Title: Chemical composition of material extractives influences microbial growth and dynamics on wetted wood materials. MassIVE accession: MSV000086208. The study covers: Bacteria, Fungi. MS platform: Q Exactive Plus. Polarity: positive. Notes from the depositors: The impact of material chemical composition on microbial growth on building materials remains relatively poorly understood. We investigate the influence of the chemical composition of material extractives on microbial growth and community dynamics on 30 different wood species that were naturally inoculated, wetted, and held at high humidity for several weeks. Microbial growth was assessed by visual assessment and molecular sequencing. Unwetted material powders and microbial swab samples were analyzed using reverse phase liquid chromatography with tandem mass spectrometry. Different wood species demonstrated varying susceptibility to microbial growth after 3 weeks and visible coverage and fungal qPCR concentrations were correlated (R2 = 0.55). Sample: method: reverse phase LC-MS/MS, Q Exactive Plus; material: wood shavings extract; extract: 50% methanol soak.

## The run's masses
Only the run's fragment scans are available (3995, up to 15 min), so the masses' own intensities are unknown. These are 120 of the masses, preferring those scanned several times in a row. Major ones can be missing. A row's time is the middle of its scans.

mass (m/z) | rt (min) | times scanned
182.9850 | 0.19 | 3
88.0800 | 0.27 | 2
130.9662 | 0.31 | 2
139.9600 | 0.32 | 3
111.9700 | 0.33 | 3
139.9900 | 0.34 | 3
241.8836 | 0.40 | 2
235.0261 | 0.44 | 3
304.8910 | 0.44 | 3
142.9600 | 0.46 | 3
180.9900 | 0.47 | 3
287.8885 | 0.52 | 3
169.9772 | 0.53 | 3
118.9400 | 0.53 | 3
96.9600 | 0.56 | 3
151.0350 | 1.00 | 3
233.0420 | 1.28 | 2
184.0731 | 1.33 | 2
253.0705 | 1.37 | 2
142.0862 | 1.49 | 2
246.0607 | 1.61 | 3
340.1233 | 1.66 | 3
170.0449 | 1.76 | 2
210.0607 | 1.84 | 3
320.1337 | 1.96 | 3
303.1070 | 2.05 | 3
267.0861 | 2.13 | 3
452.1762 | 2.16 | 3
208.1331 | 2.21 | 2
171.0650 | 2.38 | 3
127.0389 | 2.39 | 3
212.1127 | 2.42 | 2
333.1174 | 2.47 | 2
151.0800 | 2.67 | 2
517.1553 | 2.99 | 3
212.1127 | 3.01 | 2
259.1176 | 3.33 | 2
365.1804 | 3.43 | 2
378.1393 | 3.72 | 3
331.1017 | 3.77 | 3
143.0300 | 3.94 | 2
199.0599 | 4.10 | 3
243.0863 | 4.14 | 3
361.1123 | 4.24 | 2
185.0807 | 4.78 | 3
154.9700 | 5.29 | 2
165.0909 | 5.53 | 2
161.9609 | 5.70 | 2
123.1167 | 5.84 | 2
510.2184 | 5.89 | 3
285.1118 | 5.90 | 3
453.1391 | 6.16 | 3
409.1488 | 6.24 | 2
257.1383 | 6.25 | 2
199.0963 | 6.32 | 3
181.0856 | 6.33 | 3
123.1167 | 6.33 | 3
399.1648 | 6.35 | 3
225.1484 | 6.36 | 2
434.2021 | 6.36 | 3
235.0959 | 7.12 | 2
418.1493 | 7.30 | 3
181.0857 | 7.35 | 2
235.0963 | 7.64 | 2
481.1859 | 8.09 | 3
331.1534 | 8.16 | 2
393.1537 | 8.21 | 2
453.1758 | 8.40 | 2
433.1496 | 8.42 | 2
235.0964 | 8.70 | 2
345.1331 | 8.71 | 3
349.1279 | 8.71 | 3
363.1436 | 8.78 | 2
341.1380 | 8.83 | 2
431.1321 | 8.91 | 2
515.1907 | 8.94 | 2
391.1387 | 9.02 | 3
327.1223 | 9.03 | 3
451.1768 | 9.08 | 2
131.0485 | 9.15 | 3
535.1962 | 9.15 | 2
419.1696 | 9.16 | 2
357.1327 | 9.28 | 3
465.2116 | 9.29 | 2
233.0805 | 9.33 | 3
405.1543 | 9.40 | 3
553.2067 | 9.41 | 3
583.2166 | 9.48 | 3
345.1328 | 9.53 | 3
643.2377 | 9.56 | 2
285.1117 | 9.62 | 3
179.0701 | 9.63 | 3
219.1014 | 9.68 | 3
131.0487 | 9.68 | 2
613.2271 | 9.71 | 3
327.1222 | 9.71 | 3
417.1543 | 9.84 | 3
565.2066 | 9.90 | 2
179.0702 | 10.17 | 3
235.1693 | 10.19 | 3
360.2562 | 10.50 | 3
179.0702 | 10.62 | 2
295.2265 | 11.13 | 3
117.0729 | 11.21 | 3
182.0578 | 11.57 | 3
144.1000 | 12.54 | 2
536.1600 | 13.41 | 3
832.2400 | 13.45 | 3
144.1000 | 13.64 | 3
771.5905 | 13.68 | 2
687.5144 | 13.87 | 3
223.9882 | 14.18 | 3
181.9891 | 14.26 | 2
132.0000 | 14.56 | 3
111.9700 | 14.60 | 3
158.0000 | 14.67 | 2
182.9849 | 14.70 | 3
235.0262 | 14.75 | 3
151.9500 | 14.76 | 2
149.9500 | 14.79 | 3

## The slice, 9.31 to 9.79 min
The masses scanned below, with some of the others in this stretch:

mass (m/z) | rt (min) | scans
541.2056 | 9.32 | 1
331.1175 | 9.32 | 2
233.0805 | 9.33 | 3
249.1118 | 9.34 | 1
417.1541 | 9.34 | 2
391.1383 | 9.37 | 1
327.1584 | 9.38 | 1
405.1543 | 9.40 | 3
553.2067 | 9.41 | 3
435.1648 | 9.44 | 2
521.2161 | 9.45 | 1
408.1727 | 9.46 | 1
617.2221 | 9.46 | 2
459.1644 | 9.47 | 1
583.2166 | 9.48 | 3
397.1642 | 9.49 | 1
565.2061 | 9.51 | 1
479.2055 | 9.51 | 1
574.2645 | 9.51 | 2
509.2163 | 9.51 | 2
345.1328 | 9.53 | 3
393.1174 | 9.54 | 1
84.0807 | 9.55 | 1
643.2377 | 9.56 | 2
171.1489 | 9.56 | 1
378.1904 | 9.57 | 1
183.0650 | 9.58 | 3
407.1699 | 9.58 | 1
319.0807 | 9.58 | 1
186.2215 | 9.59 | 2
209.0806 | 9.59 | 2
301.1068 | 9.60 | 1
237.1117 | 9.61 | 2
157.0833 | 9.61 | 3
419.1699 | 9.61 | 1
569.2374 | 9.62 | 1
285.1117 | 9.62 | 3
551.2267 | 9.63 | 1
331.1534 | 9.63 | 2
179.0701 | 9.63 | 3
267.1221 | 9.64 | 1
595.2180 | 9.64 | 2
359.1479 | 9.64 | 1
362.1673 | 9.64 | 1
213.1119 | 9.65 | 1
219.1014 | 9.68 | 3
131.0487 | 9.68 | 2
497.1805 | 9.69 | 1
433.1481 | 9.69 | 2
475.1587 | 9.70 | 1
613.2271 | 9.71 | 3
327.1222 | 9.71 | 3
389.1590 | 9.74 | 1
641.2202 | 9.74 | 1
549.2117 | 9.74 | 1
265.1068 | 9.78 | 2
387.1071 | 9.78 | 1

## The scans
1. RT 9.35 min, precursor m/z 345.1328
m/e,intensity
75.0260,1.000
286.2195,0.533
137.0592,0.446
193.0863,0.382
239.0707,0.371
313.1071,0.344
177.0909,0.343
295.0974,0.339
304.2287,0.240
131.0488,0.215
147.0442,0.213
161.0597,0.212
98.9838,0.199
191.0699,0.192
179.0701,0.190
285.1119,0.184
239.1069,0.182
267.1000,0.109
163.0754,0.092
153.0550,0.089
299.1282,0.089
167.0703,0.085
The ion is C19H21O6+. (p = 0.91).
Peaks:
313.1071 C18H17O5+
299.1282 C18H19O4+
295.0974 C18H15O4+
285.1119 C17H17O4+
267.1000 C17H15O3+
239.1069 C16H15O2+
239.0707 C15H11O3+
193.0863 C11H13O3+
191.0699 C11H11O3+
179.0701 C10H11O3+
177.0909 C11H13O2+
167.0703 C9H11O3+
163.0754 C10H11O2+
161.0597 C10H9O2+
153.0550 C8H9O3+
147.0442 C9H7O2+
137.0592 C8H9O2+
131.0488 C9H7O+

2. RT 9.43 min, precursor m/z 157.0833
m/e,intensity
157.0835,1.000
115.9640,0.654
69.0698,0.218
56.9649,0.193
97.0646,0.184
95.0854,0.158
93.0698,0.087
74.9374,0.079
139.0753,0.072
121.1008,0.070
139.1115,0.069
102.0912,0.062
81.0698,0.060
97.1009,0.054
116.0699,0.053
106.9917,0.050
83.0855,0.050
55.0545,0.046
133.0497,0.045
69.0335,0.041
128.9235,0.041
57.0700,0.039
Ion formula probably C6H14NaO3+. A better scan would help confirm this.

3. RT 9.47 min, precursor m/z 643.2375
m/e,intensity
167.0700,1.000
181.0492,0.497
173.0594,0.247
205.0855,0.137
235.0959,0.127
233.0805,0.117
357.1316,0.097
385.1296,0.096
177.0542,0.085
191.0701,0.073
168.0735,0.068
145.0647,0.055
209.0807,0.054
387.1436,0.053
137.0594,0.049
The ion is C33H39O13+. (p = 1.00). Class: Furanoid lignans.
Peaks:
387.1436 C21H23O7+
385.1296 C21H21O7+
357.1316 C20H21O6+
235.0959 C13H15O4+
233.0805 C13H13O4+
209.0807 C11H13O4+
205.0855 C12H13O3+
191.0701 C11H11O3+
181.0492 C9H9O4+
177.0542 C10H9O3+
173.0594 C11H9O2+
167.0700 C9H11O3+
145.0647 C10H9O+
137.0594 C8H9O2+

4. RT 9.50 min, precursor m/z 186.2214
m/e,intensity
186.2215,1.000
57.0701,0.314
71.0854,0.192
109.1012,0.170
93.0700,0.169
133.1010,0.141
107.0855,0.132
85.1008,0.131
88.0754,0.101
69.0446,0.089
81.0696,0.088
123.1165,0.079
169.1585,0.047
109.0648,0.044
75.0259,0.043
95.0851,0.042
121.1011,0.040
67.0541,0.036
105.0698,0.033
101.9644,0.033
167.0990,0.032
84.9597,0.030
The ion is C12H28N+.

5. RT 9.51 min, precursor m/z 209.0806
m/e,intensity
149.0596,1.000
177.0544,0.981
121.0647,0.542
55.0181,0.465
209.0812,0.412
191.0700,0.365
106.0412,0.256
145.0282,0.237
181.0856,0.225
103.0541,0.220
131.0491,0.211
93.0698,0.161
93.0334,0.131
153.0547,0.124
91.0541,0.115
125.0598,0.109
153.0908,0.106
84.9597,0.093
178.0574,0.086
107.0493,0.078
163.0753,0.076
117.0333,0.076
Tentative: Sinapaldehyde (C11H12O4, [M+H]+), COc1cc(C=CC=O)cc(OC)c1O, or a close isomer. Class: Benzenoids / Phenols.
Peaks:
209.0812 precursor
191.0700 C11H11O3+
177.0544 C10H9O3+
153.0547 C8H9O3+
149.0596 C9H9O2+
145.0282 C9H5O2+
131.0491 C9H7O+
121.0647 C8H9O+
117.0333 C8H5O+
107.0493 C7H7O+
103.0541 C8H7+
93.0698 C7H9+
91.0541 C7H7+
55.0181 C3H3O+

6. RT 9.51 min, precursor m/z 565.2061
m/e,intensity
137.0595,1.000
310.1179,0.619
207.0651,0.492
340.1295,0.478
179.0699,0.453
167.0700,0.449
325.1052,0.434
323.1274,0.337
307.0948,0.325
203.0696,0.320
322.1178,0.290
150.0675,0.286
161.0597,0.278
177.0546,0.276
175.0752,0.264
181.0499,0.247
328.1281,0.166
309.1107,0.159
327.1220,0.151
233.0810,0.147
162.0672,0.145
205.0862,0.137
The ion is C31H33O10+. Another ion of the same compound would help confirm this. (p = 0.92).
Peaks:
340.1295 C20H20O5+•
327.1220 C19H19O5+
325.1052 C19H17O5+
323.1274 C20H19O4+
322.1178 C20H18O4+•
310.1179 C19H18O4+•
309.1107 C19H17O4+
307.0948 C19H15O4+
233.0810 C13H13O4+
207.0651 C11H11O4+
205.0862 C12H13O3+
203.0696 C12H11O3+
181.0499 C9H9O4+
179.0699 C10H11O3+
177.0546 C10H9O3+
175.0752 C11H11O2+
167.0700 C9H11O3+
162.0672 C10H10O2+•
161.0597 C10H9O2+
150.0675 C9H10O2+•
137.0595 C8H9O2+

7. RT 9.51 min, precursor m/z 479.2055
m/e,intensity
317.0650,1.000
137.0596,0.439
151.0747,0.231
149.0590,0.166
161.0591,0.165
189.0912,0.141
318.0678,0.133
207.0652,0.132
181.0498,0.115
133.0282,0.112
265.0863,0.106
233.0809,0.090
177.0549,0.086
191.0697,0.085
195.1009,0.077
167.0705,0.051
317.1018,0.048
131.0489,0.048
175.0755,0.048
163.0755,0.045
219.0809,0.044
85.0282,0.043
Tentative formulas, best first: C28H31O7+, score 0.70. Under C28H31O7+: fragment formulas: 317.1018 C17H17O6+, 317.0650 C16H13O7+, 265.0863 C17H13O3+, 233.0809 C13H13O4+, 219.0809 C16H11O+, 207.0652 C11H11O4+, 195.1009 C11H15O3+, 191.0697 C11H11O3+, 189.0912 C12H13O2+, 181.0498 C9H9O4+, 177.0549 C10H9O3+, 175.0755 C11H11O2+, 167.0705 C9H11O3+, 163.0755 C10H11O2+, 161.0591 C10H9O2+, 151.0747 C9H11O2+, 149.0590 C9H9O2+, 137.0596 C8H9O2+, 133.0282 C8H5O2+, 131.0489 C9H7O+, 85.0282 C4H5O2+.

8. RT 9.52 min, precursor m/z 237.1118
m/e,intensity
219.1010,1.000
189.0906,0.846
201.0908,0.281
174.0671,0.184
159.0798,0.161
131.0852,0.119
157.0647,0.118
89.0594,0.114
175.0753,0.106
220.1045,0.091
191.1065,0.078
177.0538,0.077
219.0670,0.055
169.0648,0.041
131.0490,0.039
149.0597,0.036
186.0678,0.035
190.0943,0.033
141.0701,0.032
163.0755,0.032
Likely formula C13H16O4 ([M+H]+, ion C13H17O4+). (p = 0.99).
Possible structures for C13H16O4 [M+H]+ (probability):
COc1cc(C2OCC3COCC32)ccc1O (0.34)
COc1cc(C23COCC2COC3)ccc1O (0.14)
something else (0.52)
Peaks:
219.1010 C13H15O3+
201.0908 C13H13O2+
191.1065 C12H15O2+
189.0906 C12H13O2+
177.0538 C10H9O3+
175.0753 C11H11O2+
174.0671 C11H10O2+•
169.0648 C12H9O+
159.0798 C11H11O+
157.0647 C11H9O+
131.0852 C10H11+
89.0594 C4H9O2+

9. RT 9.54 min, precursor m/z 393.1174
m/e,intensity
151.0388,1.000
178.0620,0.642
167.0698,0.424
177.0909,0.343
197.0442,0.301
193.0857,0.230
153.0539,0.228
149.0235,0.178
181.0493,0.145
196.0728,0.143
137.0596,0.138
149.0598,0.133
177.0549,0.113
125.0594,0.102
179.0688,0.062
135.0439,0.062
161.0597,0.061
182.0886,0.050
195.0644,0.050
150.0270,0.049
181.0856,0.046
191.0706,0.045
Likely formula C19H20O9 ([M+H]+, ion C19H21O9+). (p = 0.91).
Peaks:
197.0442 C9H9O5+
196.0728 C10H12O4+•
195.0644 C10H11O4+
193.0857 C11H13O3+
191.0706 C11H11O3+
181.0856 C10H13O3+
181.0493 C9H9O4+
178.0620 C10H10O3+•
177.0909 C11H13O2+
177.0549 C10H9O3+
167.0698 C9H11O3+
161.0597 C10H9O2+
153.0539 C8H9O3+
151.0388 C8H7O3+
149.0598 C9H9O2+
149.0235 C8H5O3+
137.0596 C8H9O2+
135.0439 C8H7O2+
125.0594 C7H9O2+

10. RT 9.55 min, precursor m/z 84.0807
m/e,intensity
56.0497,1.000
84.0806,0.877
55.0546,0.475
The ion is C5H10N+. (p = 1.00).
Peaks:
84.0806 precursor
56.0497 C3H6N+
55.0546 C4H7+

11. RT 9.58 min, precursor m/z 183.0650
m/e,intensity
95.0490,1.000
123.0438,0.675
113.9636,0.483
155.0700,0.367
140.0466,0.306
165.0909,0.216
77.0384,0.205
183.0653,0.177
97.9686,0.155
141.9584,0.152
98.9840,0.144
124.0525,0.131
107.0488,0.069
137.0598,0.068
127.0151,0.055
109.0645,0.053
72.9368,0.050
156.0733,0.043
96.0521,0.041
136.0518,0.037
Likely formula C9H10O4 ([M+H]+, ion C9H11O4+). (p = 0.98).
Possible structures for C9H10O4 [M+H]+ (probability):
Syringaldehyde, COc1cc(C=O)cc(OC)c1O (0.16)
something else (0.84)
Peaks:
183.0653 precursor
155.0700 C8H11O3+
140.0466 C7H8O3+•
137.0598 C8H9O2+
124.0525 C7H8O2+•
123.0438 C7H7O2+
109.0645 C7H9O+
107.0488 C7H7O+
95.0490 C6H7O+
77.0384 C6H5+

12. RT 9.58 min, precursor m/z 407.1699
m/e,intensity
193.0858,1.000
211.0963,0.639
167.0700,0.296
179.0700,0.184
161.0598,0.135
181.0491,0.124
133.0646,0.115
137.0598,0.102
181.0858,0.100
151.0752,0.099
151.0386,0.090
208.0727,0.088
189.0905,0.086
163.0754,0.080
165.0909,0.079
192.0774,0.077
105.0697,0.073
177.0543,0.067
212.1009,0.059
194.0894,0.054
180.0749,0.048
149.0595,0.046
Likely formula C21H26O8 ([M+H]+, ion C21H27O8+). (p = 0.93).
Peaks:
211.0963 C11H15O4+
193.0858 C11H13O3+
189.0905 C12H13O2+
181.0858 C10H13O3+
181.0491 C9H9O4+
179.0700 C10H11O3+
177.0543 C10H9O3+
167.0700 C9H11O3+
165.0909 C10H13O2+
163.0754 C10H11O2+
161.0598 C10H9O2+
151.0752 C9H11O2+
151.0386 C8H7O3+
149.0595 C9H9O2+
137.0598 C8H9O2+
133.0646 C9H9O+
105.0697 C8H9+

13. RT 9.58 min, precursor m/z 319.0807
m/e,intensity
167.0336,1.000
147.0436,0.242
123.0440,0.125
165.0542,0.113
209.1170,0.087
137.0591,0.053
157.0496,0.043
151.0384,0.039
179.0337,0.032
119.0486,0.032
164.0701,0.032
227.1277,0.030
Likely formula C16H14O7 ([M+H]+, ion C16H15O7+). (p = 0.97).
Possible structures for C16H14O7 [M+H]+ (probability):
O=Cc1c(O)cc(O)c2c1OC(c1ccc(O)c(O)c1)C(O)C2 (0.20)
O=Cc1c(O)cc2c(c1O)CC(O)C(c1ccc(O)c(O)c1)O2 (0.18)
Oc1ccc(C2Oc3cc4c(c(O)c3CC2O)OCO4)cc1O (in silico) (0.06)
something else (0.56)
Peaks:
167.0336 C8H7O4+
165.0542 C9H9O3+
157.0496 C7H9O4+
147.0436 C9H7O2+
137.0591 C8H9O2+
123.0440 C7H7O2+

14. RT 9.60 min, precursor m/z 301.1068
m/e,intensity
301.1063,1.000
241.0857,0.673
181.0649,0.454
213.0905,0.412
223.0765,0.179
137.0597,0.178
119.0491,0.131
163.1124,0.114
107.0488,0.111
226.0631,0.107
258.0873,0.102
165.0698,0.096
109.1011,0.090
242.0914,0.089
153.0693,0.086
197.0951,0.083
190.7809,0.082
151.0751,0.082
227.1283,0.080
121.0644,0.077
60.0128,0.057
Likely formula C17H16O5 ([M+H]+, ion C17H17O5+). (p = 0.94).
Possible structures for C17H16O5 [M+H]+ (probability):
COc1cc(C=Cc2cc(C=O)cc(OC)c2O)ccc1O (in silico) (0.18)
COc1cc(C=Cc2cc(C=O)c(O)c(OC)c2)ccc1O (0.14)
something else (0.68)
Peaks:
301.1063 precursor
258.0873 C15H14O4+•
241.0857 C15H13O3+
226.0631 C14H10O3+•
213.0905 C14H13O2+
197.0951 C14H13O+
181.0649 C13H9O+
165.0698 C13H9+
153.0693 C12H9+
151.0751 C9H11O2+
137.0597 C8H9O2+
121.0644 C8H9O+
119.0491 C8H7O+
107.0488 C7H7O+

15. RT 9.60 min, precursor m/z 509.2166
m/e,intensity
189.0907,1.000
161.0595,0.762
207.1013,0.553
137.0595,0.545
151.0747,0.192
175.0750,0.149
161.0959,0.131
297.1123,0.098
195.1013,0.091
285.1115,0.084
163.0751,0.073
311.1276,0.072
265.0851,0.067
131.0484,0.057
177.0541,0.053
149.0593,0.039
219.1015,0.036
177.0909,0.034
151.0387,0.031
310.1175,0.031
The ion is C29H33O8+. (p = 0.94).
Peaks:
311.1276 C19H19O4+
297.1123 C18H17O4+
285.1115 C17H17O4+
265.0851 C17H13O3+
207.1013 C12H15O3+
195.1013 C11H15O3+
189.0907 C12H13O2+
177.0541 C10H9O3+
175.0750 C11H11O2+
163.0751 C10H11O2+
161.0959 C11H13O+
161.0595 C10H9O2+
151.0747 C9H11O2+
137.0595 C8H9O2+
131.0484 C9H7O+

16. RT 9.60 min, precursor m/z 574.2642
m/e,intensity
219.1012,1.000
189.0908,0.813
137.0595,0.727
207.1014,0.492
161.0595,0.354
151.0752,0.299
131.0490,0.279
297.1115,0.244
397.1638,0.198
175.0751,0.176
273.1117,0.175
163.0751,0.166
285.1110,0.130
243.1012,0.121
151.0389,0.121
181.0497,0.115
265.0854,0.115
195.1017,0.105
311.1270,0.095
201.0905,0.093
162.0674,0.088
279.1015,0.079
Likely formula C30H36O10 ([M+NH4]+, ion C30H40NO10+). (p = 0.99).
Possible structures for C30H36O10 [M+NH4]+ (probability):
COc1cc(C(O)C(CO)Oc2ccc(C3Oc4c(OC)cc(CCCO)cc4C3CO)cc2OC)ccc1O (0.20)
something else (0.80)
Peaks:
397.1638 C23H25O6+
311.1270 C19H19O4+
297.1115 C18H17O4+
285.1110 C17H17O4+
279.1015 C18H15O3+
273.1117 C16H17O4+
265.0854 C17H13O3+
243.1012 C15H15O3+
219.1012 C13H15O3+
207.1014 C12H15O3+
201.0905 C13H13O2+
195.1017 C11H15O3+
189.0908 C12H13O2+
181.0497 C9H9O4+
175.0751 C11H11O2+
163.0751 C10H11O2+
161.0595 C10H9O2+
151.0752 C9H11O2+
151.0389 C8H7O3+
137.0595 C8H9O2+
131.0490 C9H7O+

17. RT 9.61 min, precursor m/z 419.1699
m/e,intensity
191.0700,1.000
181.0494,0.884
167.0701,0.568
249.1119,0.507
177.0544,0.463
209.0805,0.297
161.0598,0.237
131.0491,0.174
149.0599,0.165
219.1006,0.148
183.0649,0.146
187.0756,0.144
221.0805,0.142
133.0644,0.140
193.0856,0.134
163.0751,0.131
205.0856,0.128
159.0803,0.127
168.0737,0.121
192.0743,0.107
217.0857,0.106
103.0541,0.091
The ion is C22H27O8+. (p = 1.00).
Possible structures (probability):
syringaresinol, COc1cc(C2OCC3C(c4cc(OC)c(O)c(OC)c4)OCC23)cc(OC)c1O as [M+H]+ (0.13)
COc1cc(C(O)C(CO)Oc2c(OC)cc(C=CCO)cc2OC)cc(OC)c1O as [M+H-H2O]+ (0.04)
COc1cc(C2OC(c3cc(OC)c(O)c(OC)c3)C(CO)C2CO)cc(OC)c1O as [M+H-H2O]+ (0.04)
something else (0.79)
Peaks:
249.1119 C14H17O4+
221.0805 C12H13O4+
219.1006 C13H15O3+
217.0857 C13H13O3+
209.0805 C11H13O4+
205.0856 C12H13O3+
193.0856 C11H13O3+
191.0700 C11H11O3+
187.0756 C12H11O2+
183.0649 C9H11O4+
181.0494 C9H9O4+
177.0544 C10H9O3+
167.0701 C9H11O3+
163.0751 C10H11O2+
161.0598 C10H9O2+
159.0803 C11H11O+
149.0599 C9H9O2+
133.0644 C9H9O+
131.0491 C9H7O+
103.0541 C8H7+

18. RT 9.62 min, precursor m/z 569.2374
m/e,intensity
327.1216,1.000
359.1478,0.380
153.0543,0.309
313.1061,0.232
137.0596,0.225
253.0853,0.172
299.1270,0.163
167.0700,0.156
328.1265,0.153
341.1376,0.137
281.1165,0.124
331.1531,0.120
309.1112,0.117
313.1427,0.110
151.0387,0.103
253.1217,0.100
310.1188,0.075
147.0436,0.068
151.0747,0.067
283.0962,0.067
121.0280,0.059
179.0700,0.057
The ion is C31H37O10+. (p = 0.93).
Peaks:
359.1478 C20H23O6+
341.1376 C20H21O5+
331.1531 C19H23O5+
327.1216 C19H19O5+
313.1427 C19H21O4+
313.1061 C18H17O5+
309.1112 C19H17O4+
299.1270 C18H19O4+
283.0962 C17H15O4+
281.1165 C18H17O3+
253.1217 C17H17O2+
253.0853 C16H13O3+
179.0700 C10H11O3+
167.0700 C9H11O3+
153.0543 C8H9O3+
151.0747 C9H11O2+
151.0387 C8H7O3+
147.0436 C9H7O2+
137.0596 C8H9O2+
121.0280 C7H5O2+

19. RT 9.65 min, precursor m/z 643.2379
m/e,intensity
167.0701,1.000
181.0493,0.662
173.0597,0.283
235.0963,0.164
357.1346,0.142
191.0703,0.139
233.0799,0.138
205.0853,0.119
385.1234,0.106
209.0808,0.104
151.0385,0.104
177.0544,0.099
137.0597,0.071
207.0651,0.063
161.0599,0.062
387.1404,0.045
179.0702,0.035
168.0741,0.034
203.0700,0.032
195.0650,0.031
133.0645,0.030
The ion is C33H39O13+. (p = 1.00). Class: Furanoid lignans.
Peaks:
357.1346 C20H21O6+
235.0963 C13H15O4+
233.0799 C13H13O4+
209.0808 C11H13O4+
207.0651 C11H11O4+
205.0853 C12H13O3+
191.0703 C11H11O3+
181.0493 C9H9O4+
177.0544 C10H9O3+
173.0597 C11H9O2+
167.0701 C9H11O3+
161.0599 C10H9O2+
151.0385 C8H7O3+
137.0597 C8H9O2+

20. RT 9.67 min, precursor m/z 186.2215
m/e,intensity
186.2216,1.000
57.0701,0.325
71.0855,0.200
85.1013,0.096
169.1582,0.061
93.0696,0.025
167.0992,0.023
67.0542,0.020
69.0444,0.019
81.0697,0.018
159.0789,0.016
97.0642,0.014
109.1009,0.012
The ion is C12H28N+. (p = 1.00). Class: Organonitrogen compounds.
Peaks:
186.2216 precursor
85.1013 C6H13+
71.0855 C5H11+
57.0701 C4H9+

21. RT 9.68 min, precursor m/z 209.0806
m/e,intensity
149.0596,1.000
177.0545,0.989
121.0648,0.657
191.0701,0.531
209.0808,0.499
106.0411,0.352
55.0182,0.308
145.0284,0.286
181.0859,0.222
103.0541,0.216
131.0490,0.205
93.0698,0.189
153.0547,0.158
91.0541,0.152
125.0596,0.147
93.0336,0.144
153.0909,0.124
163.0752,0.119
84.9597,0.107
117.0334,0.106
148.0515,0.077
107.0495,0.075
Level 3: C11H12O4 | [M+H]+ | Sinapaldehyde or isomer | COc1cc(C=CC=O)cc(OC)c1O.
Peaks:
209.0808 precursor
191.0701 C11H11O3+
177.0545 C10H9O3+
153.0547 C8H9O3+
149.0596 C9H9O2+
145.0284 C9H5O2+
131.0490 C9H7O+
121.0648 C8H9O+
117.0334 C8H5O+
107.0495 C7H7O+
103.0541 C8H7+
93.0698 C7H9+
91.0541 C7H7+
55.0182 C3H3O+

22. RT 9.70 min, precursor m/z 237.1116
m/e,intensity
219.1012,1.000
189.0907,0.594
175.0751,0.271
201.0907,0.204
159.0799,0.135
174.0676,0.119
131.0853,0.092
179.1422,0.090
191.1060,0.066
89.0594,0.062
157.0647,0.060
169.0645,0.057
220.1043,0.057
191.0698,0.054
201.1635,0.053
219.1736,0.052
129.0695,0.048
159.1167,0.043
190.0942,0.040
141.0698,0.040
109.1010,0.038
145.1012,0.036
Likely formula C13H16O4 ([M+H]+, ion C13H17O4+). (p = 0.97).
Possible structures for C13H16O4 [M+H]+ (probability):
COc1cc(C2OCC3COCC32)ccc1O (0.34)
COc1cc(C23COCC2COC3)ccc1O (0.14)
something else (0.52)
Peaks:
219.1012 C13H15O3+
201.0907 C13H13O2+
191.1060 C12H15O2+
191.0698 C11H11O3+
189.0907 C12H13O2+
175.0751 C11H11O2+
174.0676 C11H10O2+•
169.0645 C12H9O+
159.1167 C12H15+
159.0799 C11H11O+
157.0647 C11H9O+
131.0853 C10H11+
129.0695 C10H9+
89.0594 C4H9O2+

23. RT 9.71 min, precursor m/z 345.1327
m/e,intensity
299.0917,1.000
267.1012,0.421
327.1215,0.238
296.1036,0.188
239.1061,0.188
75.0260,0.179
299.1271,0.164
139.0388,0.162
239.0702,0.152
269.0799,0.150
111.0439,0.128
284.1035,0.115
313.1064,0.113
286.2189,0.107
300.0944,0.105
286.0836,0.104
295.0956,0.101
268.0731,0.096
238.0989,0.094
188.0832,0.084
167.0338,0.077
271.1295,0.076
Likely formula C19H20O6 ([M+H]+, ion C19H21O6+). (p = 0.98). Class: 2-arylbenzofuran flavonoids.
Possible structures for C19H20O6 [M+H]+ (probability):
COc1cc(-c2cc3cc(CCCO)cc(OC)c3o2)cc(O)c1O (in silico) (0.12)
COc1cc(-c2oc3c(O)cc(CCCO)c(C)c3c2O)ccc1O (0.04)
something else (0.84)
Peaks:
327.1215 C19H19O5+
313.1064 C18H17O5+
299.1271 C18H19O4+
299.0917 C17H15O5+
296.1036 C18H16O4+•
295.0956 C18H15O4+
286.0836 C16H14O5+•
284.1035 C17H16O4+•
269.0799 C16H13O4+
267.1012 C17H15O3+
239.1061 C16H15O2+
239.0702 C15H11O3+
167.0338 C8H7O4+
139.0388 C7H7O3+
111.0439 C6H7O2+

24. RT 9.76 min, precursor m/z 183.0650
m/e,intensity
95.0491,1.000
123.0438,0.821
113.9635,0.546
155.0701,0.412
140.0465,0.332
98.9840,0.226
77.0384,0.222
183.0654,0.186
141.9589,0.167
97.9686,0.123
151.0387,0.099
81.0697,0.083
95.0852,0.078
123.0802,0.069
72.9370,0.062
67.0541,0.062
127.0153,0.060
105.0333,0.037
Likely formula C9H10O4 ([M+H]+, ion C9H11O4+). (p = 0.99).
Possible structures for C9H10O4 [M+H]+ (probability):
Syringaldehyde, COc1cc(C=O)cc(OC)c1O (0.32)
something else (0.68)
Peaks:
183.0654 precursor
155.0701 C8H11O3+
151.0387 C8H7O3+
140.0465 C7H8O3+•
123.0438 C7H7O2+
95.0852 C7H11+
95.0491 C6H7O+
81.0697 C6H9+
77.0384 C6H5+
67.0541 C5H7+

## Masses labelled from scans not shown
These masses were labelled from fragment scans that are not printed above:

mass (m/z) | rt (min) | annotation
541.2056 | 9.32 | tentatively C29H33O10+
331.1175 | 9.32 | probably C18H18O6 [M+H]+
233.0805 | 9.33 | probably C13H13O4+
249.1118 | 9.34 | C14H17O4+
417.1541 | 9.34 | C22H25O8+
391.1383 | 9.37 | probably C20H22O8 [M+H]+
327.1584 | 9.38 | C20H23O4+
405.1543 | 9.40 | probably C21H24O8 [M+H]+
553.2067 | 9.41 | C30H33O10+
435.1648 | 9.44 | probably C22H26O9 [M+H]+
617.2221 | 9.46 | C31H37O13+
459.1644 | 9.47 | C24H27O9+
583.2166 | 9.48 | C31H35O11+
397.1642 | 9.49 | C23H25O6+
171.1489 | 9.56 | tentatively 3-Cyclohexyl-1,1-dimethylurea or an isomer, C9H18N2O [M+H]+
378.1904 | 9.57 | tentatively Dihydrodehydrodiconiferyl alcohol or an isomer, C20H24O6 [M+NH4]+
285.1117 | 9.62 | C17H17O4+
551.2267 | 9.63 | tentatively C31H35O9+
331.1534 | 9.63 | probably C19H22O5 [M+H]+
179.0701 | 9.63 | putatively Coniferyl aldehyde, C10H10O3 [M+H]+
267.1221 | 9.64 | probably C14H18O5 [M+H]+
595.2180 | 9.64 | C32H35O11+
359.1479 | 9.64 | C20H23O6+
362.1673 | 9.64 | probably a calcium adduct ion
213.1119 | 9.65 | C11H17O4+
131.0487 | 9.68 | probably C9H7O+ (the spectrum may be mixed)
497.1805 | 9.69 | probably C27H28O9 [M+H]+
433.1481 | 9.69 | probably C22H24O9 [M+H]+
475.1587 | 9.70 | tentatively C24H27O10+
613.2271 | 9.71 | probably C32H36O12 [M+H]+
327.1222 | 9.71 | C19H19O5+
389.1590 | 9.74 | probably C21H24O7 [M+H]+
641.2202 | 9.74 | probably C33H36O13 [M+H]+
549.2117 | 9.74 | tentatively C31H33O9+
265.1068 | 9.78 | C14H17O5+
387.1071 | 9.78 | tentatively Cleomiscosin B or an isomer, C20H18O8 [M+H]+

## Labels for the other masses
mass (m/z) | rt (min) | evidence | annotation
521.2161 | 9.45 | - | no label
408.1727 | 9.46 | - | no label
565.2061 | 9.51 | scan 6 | probably C31H33O10+
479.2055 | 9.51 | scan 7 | no label
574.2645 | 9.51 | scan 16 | probably C30H36O10 [M+NH4]+
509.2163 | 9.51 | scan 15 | C29H33O8+
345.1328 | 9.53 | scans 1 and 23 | probably C19H20O6 [M+H]+
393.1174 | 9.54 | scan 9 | probably C19H20O9 [M+H]+
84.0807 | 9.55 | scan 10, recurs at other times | C5H10N+ (perhaps background, or a peak's tail)
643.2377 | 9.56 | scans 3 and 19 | C33H39O13+
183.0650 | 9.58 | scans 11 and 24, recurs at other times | probably C9H10O4 [M+H]+ (perhaps background, or a peak's tail)
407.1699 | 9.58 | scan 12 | probably C21H26O8 [M+H]+
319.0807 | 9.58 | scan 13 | probably C16H14O7 [M+H]+
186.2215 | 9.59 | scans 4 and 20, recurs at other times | probably C12H28N+ (perhaps background, or a peak's tail)
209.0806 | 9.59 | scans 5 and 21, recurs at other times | tentatively Sinapaldehyde or an isomer, C11H12O4 [M+H]+ (perhaps background, or a peak's tail)
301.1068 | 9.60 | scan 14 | probably C17H16O5 [M+H]+
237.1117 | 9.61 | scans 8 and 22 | probably C13H16O4 [M+H]+
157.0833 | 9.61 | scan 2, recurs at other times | tentatively C6H14NaO3+ (perhaps background, or a peak's tail)
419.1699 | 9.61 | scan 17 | C22H27O8+
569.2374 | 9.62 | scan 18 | C31H37O10+
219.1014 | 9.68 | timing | probably [M+H-H2O]+ of the molecule that gives 237.1117 (C13H16O4)

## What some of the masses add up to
- At 9.61 min, 2 masses probably come from one molecule, C13H16O4: 237.1117 [M+H]+ and 219.1014 [M+H-H2O]+.